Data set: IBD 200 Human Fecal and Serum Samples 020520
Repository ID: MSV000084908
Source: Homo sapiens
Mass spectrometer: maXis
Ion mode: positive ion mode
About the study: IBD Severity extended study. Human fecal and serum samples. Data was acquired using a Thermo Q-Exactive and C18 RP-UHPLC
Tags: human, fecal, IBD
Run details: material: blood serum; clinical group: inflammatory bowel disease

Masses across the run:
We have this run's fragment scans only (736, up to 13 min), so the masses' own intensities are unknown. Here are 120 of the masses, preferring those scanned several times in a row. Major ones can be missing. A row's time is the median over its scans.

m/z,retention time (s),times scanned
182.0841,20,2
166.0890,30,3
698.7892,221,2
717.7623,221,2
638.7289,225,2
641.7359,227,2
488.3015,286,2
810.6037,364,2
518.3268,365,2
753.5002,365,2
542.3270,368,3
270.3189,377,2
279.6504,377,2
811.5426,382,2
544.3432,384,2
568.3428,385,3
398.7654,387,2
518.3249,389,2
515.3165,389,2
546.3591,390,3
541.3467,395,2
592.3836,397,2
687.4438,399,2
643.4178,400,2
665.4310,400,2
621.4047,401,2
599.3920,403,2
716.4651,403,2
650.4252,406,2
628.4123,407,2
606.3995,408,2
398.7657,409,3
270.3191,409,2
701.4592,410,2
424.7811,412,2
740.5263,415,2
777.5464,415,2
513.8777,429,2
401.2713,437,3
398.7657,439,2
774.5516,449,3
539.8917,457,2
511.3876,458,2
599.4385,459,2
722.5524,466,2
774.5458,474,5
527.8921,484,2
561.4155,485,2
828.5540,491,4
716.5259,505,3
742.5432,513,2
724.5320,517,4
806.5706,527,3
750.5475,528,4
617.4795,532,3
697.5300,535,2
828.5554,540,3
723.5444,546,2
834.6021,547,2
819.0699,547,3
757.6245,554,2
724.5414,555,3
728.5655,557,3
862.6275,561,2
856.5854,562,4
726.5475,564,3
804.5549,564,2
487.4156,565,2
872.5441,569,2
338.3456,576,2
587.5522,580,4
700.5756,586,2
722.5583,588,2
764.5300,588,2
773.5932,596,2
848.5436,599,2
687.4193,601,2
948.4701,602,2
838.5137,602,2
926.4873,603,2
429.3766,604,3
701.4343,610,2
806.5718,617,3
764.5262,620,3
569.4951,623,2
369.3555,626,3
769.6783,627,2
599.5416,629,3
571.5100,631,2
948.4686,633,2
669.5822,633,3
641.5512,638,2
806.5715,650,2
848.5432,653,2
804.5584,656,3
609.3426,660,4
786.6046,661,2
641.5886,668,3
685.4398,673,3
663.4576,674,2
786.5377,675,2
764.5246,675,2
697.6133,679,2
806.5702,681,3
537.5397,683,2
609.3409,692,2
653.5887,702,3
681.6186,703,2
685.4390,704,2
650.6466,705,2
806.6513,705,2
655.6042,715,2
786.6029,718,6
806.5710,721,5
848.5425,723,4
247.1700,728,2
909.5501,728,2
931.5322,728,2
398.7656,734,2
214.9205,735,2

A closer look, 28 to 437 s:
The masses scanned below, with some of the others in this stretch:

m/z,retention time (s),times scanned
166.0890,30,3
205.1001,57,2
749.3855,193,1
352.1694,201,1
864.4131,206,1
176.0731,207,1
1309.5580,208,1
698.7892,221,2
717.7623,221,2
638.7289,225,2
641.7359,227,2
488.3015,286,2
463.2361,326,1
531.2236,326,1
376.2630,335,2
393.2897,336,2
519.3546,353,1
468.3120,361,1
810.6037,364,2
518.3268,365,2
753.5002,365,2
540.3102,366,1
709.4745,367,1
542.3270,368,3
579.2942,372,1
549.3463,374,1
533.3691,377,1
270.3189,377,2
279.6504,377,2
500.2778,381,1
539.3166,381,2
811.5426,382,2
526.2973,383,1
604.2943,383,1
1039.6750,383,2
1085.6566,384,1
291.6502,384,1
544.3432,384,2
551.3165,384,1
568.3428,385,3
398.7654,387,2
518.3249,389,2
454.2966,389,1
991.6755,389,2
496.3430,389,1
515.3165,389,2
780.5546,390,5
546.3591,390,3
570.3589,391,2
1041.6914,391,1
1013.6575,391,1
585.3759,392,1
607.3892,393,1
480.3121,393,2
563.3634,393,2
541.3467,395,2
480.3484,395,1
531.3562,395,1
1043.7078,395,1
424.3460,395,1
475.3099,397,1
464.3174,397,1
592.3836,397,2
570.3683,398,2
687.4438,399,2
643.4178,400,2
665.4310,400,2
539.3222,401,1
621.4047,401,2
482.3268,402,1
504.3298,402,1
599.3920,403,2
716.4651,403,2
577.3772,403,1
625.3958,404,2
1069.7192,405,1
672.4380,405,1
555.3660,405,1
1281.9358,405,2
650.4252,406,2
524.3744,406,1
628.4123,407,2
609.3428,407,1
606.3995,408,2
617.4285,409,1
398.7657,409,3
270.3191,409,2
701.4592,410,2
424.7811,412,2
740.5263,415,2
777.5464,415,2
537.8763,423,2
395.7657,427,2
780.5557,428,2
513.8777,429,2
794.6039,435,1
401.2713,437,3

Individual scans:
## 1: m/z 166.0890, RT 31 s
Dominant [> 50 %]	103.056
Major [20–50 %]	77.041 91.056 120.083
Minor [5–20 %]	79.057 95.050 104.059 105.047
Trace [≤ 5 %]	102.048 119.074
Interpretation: Tentative composition C9H12NO2+. Some main peaks are unassigned, so the spectrum may be mixed.

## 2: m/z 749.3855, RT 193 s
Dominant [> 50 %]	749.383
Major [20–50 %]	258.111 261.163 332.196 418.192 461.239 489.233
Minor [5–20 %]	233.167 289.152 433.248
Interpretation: C34H53N8O11+; most likely C34H52N8O11 as [M+H]+. No structure assigned. A better scan would help confirm this. Estimated probability 0.71.
Assigned peaks:
749.383 = precursor
418.192 = C16H28N5O8+
332.196 = C18H26N3O3+
261.163 = C20H21+
258.111 = C15H16NO3+

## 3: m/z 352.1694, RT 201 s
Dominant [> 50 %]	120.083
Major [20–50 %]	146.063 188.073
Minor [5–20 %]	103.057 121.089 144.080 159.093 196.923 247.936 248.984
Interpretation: Tentative composition C20H22N3O3+. A better scan would help confirm this. Some main peaks are unassigned, so the spectrum may be mixed.

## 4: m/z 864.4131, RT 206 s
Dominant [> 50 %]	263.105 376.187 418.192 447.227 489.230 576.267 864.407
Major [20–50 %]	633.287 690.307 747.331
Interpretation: Tentative composition C38H58N9O14+. Estimated probability 0.69.
Candidates for C38H57N9O14 [M+H]+, with the chance of each:
15% CC(C)CC(NC(=O)C(Cc1ccccc1)NC(=O)C(N)CC(=O)O)C(=O)NC(C)C(=O)NC(CCC(=O)O)C(=O)NCC(=O)NCC(=O)NCC(=O)NC(C(=O)O)C(C)C (in silico)
85% other

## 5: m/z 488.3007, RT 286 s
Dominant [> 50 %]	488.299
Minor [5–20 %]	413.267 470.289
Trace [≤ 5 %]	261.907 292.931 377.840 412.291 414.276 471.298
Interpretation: C26H43NNaO6+; most likely C26H43NO6 as [M+Na]+. No structure assigned. Estimated probability 0.77.
Candidates for C26H43NO6 [M+Na]+, with the chance of each:
13% CC(CCC(=O)NCC(=O)O)C1CCC2C3CC(O)C4CC(O)CCC4(C)C3CC(O)C12C
5% glycohyocholic acid, CC(CCC(=O)NCC(=O)O)C1CCC2C3C(O)C(O)C4CC(O)CCC4(C)C3CCC12C
5% CC(CCC(=O)NCC(=O)O)C1CCC2C3(O)CCC4CC(O)CCC4(C)C3CC(O)C12C
4% glycocholic acid, CC(CCC(=O)NCC(=O)O)C1CCC2C3C(O)CC4CC(O)CCC4(C)C3CC(O)C12C
73% other
Assigned peaks:
488.299 = precursor
471.298 = C26H42NNaO5+•
470.289 = C26H41NNaO5+ (H2O lost)
413.267 = C24H38NaO4+ (C2H5NO2 lost)

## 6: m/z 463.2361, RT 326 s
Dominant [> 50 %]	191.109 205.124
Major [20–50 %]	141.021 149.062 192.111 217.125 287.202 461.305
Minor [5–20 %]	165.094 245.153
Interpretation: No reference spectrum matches. Formula: undetermined. Mass differences fit C6H8O6 to 287.202.

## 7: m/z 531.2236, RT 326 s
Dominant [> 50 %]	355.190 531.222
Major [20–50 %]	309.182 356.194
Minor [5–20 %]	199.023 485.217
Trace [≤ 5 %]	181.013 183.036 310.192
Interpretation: C26H36NaO10+; most likely C26H36O10 as [M+Na]+. No structure assigned. Estimated probability 0.90.
Assigned peaks:
531.222 = precursor
309.182 = C19H26NaO2+
199.023 = C8H7O6+

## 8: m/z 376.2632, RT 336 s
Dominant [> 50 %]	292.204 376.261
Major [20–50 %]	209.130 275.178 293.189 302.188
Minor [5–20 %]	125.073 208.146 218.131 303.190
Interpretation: Ion formula C21H34N3O3+; adduct and structure open.

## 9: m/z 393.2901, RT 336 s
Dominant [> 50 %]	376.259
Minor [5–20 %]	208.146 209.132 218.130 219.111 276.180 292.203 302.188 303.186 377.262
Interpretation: Tentatively CC(C)(C)C(=O)Nc1cc(NC(=O)C(C)(C)C)cc(NC(=O)C(C)(C)C)c1 (C21H33N3O3, [M+NH4]+). Estimated probability 0.65.
Candidates for C21H33N3O3 [M+NH4]+, with the chance of each:
65% CC(C)(C)C(=O)Nc1cc(NC(=O)C(C)(C)C)cc(NC(=O)C(C)(C)C)c1
5% N-[3,5-bis(2-methylbutanoylamino)phenyl]-2-methylbutanamide, CCC(C)C(=O)Nc1cc(NC(=O)C(C)CC)cc(NC(=O)C(C)CC)c1
30% other
Assigned peaks:
376.259 = C21H34N3O3+ (NH3 lost)
302.188 = C19H26O3+•
292.203 = C16H26N3O2+
219.111 = C12H15N2O2+
209.132 = C16H17+

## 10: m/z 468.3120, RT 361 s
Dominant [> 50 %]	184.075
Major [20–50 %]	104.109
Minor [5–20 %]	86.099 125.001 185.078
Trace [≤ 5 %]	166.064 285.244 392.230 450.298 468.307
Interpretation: Tentative composition C22H47NO7P+. This spectrum alone may not be enough to confirm it. Estimated probability 0.56.
Assigned peaks:
468.307 = precursor
285.244 = C17H33O3+
184.075 = C12H10NO+

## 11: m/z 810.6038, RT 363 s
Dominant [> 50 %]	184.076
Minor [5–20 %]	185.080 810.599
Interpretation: C46H85NO8P+; most likely C46H84NO8P as [M+H]+. No structure assigned. Estimated probability 0.94.
Assigned peaks:
810.599 = precursor
184.076 = C12H10NO+

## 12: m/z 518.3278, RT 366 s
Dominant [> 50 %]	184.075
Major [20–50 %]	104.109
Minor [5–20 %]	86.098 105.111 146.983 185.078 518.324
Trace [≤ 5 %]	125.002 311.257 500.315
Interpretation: A weak lead: LPC 18:3, C26H48NO7P, [M+H]+. A better scan would help confirm this. Estimated probability 0.70.
Assigned peaks:
518.324 = precursor
500.315 = C26H47NO6P+ (H2O lost)
311.257 = C19H35O3+
184.075 = C12H10NO+

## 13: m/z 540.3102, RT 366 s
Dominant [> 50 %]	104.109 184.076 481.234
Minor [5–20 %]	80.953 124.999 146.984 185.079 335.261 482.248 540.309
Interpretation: Comes out with scan 12, and the two masses fit one molecule, C26H48NO7P, as [M+H]+ there and [M+Na]+ here. The ion is then C26H48NNaO7P+.
Assigned peaks:
540.309 = precursor
481.234 = C23H39NaO7P+ (C3H9N lost)
184.076 = C12H10NO+
146.984 = C4H4O4P+

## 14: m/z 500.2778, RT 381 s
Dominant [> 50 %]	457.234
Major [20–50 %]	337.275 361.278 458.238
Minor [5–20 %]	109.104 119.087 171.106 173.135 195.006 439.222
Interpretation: C23H44NNaO7P+; most likely C23H44NO7P as [M+Na]+. No structure assigned. Estimated probability 0.95. Class: Glycerophospholipids.
Assigned peaks:
457.234 = C21H39NaO7P+ (C2H5N lost)
439.222 = C21H37NaO6P+ (C2H7NO lost)
337.275 = C21H37O3+

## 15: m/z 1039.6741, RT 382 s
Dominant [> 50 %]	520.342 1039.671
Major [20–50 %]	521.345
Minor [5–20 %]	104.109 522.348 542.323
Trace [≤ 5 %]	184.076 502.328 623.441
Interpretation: Tentative composition C52H101N2O14P2+. Another ion of the same compound would help confirm this. Some main peaks are unassigned, so the spectrum may be mixed.

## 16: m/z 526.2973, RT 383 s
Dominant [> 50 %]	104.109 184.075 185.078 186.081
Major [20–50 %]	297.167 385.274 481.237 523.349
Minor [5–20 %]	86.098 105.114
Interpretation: Tentative composition C27H45NO7P+. Estimated probability 0.78.
Assigned peaks:
481.237 = C25H38O7P+ (C2H7N lost)
385.274 = C25H37O3+
184.075 = C12H10NO+

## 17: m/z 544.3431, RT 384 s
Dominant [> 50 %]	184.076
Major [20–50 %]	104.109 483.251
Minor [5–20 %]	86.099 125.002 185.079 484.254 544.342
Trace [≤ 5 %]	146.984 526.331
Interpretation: Ion formula C28H51NO7P+; adduct and structure open. Estimated probability 0.98. Class: Glycerophospholipids. A better scan would help confirm this.
Assigned peaks:
544.342 = precursor
526.331 = C28H49NO6P+ (H2O lost)
184.076 = C12H10NO+
146.984 = C4H4O4P+

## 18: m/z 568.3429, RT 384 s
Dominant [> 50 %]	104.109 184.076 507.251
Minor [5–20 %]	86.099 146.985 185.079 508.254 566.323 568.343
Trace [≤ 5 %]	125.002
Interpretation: Probably LPC 22:6, C30H50NO7P, as [M+H]+.

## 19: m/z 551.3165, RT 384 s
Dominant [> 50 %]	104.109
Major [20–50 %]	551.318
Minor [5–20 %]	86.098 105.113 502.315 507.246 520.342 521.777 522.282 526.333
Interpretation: Ion formula C30H48O7P+; adduct and structure open. Another ion of the same compound would help confirm this. Some main peaks are unassigned, so the spectrum may be mixed.

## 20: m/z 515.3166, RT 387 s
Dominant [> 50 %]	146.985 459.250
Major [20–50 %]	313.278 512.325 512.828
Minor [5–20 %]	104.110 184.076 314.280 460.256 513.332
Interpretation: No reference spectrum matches. Formula: undetermined. Mass differences fit C4H8 to 459.250.

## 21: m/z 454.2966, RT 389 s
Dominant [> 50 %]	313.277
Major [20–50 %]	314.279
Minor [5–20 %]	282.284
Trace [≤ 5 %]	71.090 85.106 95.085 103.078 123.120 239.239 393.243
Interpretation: Ion formula C21H45NO7P+; adduct and structure open. A better scan would help confirm this.

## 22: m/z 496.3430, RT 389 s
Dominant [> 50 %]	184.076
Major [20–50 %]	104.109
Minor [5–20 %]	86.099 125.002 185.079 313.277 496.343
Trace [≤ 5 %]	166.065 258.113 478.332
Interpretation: [M+H]+ of LPC 16:0, C24H50NO7P; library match, given at the level the spectrum supports. The spectrum gives chain length, not branching or attachment site.
Assigned peaks:
496.343 = precursor
184.076 = C12H10NO+
166.065 = C12H8N+

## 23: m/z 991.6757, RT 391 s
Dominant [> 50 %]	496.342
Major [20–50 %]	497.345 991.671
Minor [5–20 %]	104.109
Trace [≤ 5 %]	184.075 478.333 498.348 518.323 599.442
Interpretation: Comes out with scan 22, and together they fit one molecule, C24H50NO7P, as [M+H]+ there and [2M+H]+ here. The ion is then C48H101N2O14P2+.
Assigned peaks:
991.671 = precursor
184.075 = C12H10NO+

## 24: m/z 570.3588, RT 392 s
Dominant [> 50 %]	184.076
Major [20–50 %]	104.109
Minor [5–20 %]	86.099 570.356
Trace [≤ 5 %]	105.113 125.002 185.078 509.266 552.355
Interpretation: C30H53NO7P+; most likely C30H52NO7P as [M+H]+. No structure assigned. Estimated probability 0.92. Class: Glycerophospholipids. A better scan would help confirm this.
Assigned peaks:
570.356 = precursor
184.076 = C12H10NO+

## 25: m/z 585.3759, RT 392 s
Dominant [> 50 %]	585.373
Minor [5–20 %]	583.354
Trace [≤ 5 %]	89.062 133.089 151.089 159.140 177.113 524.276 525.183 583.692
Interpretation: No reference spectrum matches. Formula: undetermined.

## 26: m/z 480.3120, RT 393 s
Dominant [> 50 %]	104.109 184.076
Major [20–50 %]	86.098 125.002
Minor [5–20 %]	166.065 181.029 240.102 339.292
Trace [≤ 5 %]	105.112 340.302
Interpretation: Ion formula C23H47NO7P+; adduct and structure open. A better scan would help confirm this.

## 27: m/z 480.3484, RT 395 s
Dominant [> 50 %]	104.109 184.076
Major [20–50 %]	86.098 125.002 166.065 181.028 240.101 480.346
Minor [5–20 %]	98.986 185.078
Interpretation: Ion formula C24H51NO6P+; adduct and structure open.

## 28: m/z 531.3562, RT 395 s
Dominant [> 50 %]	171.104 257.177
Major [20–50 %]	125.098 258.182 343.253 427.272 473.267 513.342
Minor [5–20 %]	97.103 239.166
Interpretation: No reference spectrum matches. Formula: undetermined. Mass differences fit H2O to 513.342.

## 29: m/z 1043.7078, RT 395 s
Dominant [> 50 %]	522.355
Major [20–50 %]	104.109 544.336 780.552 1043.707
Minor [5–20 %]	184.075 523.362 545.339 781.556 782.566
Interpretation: Ion formula C52H105N2O14P2+; adduct and structure open. A better scan would help confirm this. Some main peaks are unassigned, so the spectrum may be mixed.

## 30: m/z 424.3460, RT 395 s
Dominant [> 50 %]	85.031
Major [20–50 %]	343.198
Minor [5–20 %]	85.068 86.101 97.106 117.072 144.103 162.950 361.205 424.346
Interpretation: Ion formula C25H46NO4+; adduct and structure open. A better scan would help confirm this. Some main peaks are unassigned, so the spectrum may be mixed.

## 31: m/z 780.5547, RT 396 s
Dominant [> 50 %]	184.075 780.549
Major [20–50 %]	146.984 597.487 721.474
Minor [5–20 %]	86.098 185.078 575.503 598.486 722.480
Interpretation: Tentative composition C42H80NNaO8P+. Estimated probability 0.62. Class: Glycerophospholipids.
Assigned peaks:
780.549 = precursor
721.474 = C39H71NaO8P+ (C3H9N lost)
184.075 = C12H10NO+
146.984 = C4H4O4P+

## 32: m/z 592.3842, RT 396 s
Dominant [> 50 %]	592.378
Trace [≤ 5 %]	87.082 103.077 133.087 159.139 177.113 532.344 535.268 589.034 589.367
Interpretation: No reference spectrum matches. Formula: undetermined.

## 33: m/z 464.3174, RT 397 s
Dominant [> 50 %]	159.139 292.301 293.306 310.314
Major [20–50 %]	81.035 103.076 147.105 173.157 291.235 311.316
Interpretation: Tentative composition C23H47NO6P+. Estimated probability 0.76.
Assigned peaks:
292.301 = C20H38N+
159.139 = C9H19O2+
147.105 = C10H13N+•
103.076 = C5H11O2+

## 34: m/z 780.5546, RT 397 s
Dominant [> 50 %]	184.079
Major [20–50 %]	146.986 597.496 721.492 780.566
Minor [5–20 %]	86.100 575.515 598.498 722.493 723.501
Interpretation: Tentative composition C44H79NO8P+. A better scan would help confirm this.

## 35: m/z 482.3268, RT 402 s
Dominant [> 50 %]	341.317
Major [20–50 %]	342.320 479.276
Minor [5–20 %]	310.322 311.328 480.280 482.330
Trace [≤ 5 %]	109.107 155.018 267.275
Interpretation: Tentative composition C23H49NO7P+. Another ion of the same compound would help confirm this.

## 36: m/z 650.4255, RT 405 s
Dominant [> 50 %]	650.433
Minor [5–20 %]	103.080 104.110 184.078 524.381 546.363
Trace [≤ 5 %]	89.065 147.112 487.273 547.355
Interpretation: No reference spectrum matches. Formula: undetermined. By mass alone: 147.112 C6H15N2O2+.

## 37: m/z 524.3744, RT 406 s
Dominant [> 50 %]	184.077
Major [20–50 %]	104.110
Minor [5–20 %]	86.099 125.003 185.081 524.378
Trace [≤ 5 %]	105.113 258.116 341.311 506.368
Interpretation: Tentative composition C26H55NO7P+. Another ion of the same compound would help confirm this.

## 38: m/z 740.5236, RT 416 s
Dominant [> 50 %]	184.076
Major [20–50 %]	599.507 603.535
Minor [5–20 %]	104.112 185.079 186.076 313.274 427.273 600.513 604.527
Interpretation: Tentative composition C41H75NO8P+. Estimated probability 0.72. Class: Glycerophospholipids.
Assigned peaks:
604.527 = C38H70NO4+
603.535 = C39H71O4+
313.274 = C19H37O3+
186.076 = C8H12NO4+
184.076 = C12H10NO+

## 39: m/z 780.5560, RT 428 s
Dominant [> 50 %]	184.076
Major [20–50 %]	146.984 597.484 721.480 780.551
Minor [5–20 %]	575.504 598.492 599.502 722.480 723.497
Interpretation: Tentative composition C42H80NNaO8P+. Estimated probability 0.62. Class: Glycerophospholipids.
Assigned peaks:
721.480 = C39H71NaO8P+ (C3H9N lost)
184.076 = C12H10NO+
146.984 = C4H4O4P+

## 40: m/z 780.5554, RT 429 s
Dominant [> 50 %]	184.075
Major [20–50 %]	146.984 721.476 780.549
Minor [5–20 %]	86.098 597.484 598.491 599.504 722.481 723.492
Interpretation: Tentative composition C42H80NNaO8P+. Estimated probability 0.62. Class: Glycerophospholipids.
Assigned peaks:
780.549 = precursor
723.492 = C39H73NaO8P+ (C3H7N lost)
722.481 = C39H72NaO8P+•
721.476 = C39H71NaO8P+ (C3H9N lost)
184.075 = C12H10NO+
146.984 = C4H4O4P+

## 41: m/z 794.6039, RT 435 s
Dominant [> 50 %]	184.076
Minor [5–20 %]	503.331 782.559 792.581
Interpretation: Tentative composition C46H83NO7P+. What was isolated is the M+2 isotope of that ion. Estimated probability 0.54.

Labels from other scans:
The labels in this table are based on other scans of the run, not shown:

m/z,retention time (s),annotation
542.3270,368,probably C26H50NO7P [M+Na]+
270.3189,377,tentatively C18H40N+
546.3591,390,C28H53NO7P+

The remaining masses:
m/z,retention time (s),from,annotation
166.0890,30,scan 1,tentatively C9H12NO2+ (the spectrum may be mixed)
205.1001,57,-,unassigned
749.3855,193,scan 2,probably C34H52N8O11 [M+H]+
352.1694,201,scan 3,tentatively C20H22N3O3+ (the spectrum may be mixed)
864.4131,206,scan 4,tentatively C38H58N9O14+
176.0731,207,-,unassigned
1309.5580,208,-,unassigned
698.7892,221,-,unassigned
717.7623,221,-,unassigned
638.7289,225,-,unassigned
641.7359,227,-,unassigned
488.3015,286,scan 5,probably C26H43NO6 [M+Na]+
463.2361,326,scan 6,unassigned
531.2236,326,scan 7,probably C26H36O10 [M+Na]+
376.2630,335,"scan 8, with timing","probably [M+H]+ of the molecule that gives 393.2897 (C21H33N3O3), usually a lab contaminant"
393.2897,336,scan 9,"tentatively CC(C)(C)C(=O)Nc1cc(NC(=O)C(C)(C)C)cc(NC(=O)C(C)(C)C)c1, C21H33N3O3 [M+NH4]+, usually a lab contaminant"
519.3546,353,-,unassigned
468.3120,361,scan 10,tentatively C22H47NO7P+
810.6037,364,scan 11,probably C46H84NO8P [M+H]+
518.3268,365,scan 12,"tentatively LPC 18:3, C26H48NO7P [M+H]+"
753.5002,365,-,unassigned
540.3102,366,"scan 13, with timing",probably [M+Na]+ of the molecule that gives 518.3268 (tentatively LPC 18:3)
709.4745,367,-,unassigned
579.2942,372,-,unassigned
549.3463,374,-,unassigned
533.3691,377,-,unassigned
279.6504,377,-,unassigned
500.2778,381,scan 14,probably C23H44NO7P [M+Na]+
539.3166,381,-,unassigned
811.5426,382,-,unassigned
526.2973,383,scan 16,tentatively C27H45NO7P+
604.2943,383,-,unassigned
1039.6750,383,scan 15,tentatively C52H101N2O14P2+ (the spectrum may be mixed)
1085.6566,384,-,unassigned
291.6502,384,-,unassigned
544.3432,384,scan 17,probably C28H51NO7P+
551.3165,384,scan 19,probably C30H48O7P+ (the spectrum may be mixed)
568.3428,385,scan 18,"likely LPC 22:6, C30H50NO7P [M+H]+"
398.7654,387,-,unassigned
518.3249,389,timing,probably [M+Na]+ of the molecule that gives 496.3430 (putatively LPC 16:0)
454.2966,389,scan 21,probably C21H45NO7P+
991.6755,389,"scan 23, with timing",probably [2M+H]+ of the molecule that gives 496.3430 (putatively LPC 16:0)
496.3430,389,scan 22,"putatively LPC 16:0, C24H50NO7P [M+H]+"
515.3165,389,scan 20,unassigned
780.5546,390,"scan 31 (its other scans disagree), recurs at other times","tentatively C42H80NNaO8P+ (perhaps background, or a peak's tail)"
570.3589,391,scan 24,probably C30H52NO7P [M+H]+
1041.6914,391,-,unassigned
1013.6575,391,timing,probably [2M+Na]+ of the molecule that gives 496.3430 (putatively LPC 16:0)
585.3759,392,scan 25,unassigned
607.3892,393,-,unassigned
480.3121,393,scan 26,probably C23H47NO7P+
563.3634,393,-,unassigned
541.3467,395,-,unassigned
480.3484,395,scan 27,probably C24H51NO6P+
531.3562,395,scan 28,unassigned
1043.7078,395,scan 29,probably C52H105N2O14P2+ (the spectrum may be mixed)
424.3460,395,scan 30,probably C25H46NO4+ (the spectrum may be mixed)
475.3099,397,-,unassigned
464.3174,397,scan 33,tentatively C23H47NO6P+
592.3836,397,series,"likely a PEG-type polymer or detergent, in a series 44.026 Da apart in neutral mass"
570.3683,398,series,"likely a PEG-type polymer or detergent, in a series 44.026 Da apart in neutral mass"
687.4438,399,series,"likely a PEG-type polymer or detergent, in a series 44.026 Da apart in neutral mass"
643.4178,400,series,"likely a PEG-type polymer or detergent, in a series 44.026 Da apart in neutral mass"
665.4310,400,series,"likely a PEG-type polymer or detergent, in a series 44.026 Da apart in neutral mass"
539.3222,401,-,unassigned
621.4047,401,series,"likely a PEG-type polymer or detergent, in a series 44.026 Da apart in neutral mass"
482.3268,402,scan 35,tentatively C23H49NO7P+
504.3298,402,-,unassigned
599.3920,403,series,"likely a PEG-type polymer or detergent, in a series 44.026 Da apart in neutral mass"
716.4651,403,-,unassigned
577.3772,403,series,"likely a PEG-type polymer or detergent, in a series 44.026 Da apart in neutral mass"
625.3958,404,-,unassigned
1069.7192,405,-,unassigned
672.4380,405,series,"likely a PEG-type polymer or detergent, in a series 44.026 Da apart in neutral mass"
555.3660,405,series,"likely a PEG-type polymer or detergent, in a series 44.026 Da apart in neutral mass"
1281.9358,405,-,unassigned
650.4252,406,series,"likely a PEG-type polymer or detergent, in a series 44.026 Da apart in neutral mass"
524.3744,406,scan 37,tentatively C26H55NO7P+
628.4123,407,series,"likely a PEG-type polymer or detergent, in a series 44.026 Da apart in neutral mass"
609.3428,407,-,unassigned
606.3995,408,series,"likely a PEG-type polymer or detergent, in a series 44.026 Da apart in neutral mass"
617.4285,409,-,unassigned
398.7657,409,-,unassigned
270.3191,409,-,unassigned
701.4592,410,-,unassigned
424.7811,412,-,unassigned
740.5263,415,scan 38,tentatively C41H75NO8P+
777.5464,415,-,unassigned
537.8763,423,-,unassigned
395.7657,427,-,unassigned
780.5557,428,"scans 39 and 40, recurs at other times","tentatively C42H80NNaO8P+ (perhaps background, or a peak's tail)"
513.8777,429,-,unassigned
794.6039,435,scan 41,perhaps an isotope peak of C46H83NO7P+
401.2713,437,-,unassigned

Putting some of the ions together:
- At 336 s, 2 masses probably come from one molecule, tentatively CC(C)(C)C(=O)Nc1cc(NC(=O)C(C)(C)C)cc(NC(=O)C(C)(C)C)c1 (C21H33N3O3), usually a lab contaminant: 393.2897 [M+NH4]+ and 376.2630 [M+H]+.
- At 365 s, 2 masses probably come from one molecule, tentatively LPC 18:3 (C26H48NO7P): 518.3268 [M+H]+ and 540.3102 [M+Na]+.
- At 389 s, 4 masses probably come from one molecule, putatively LPC 16:0 (C24H50NO7P): 496.3430 [M+H]+, 518.3249 [M+Na]+, 991.6755 [2M+H]+ and 1013.6575 [2M+Na]+.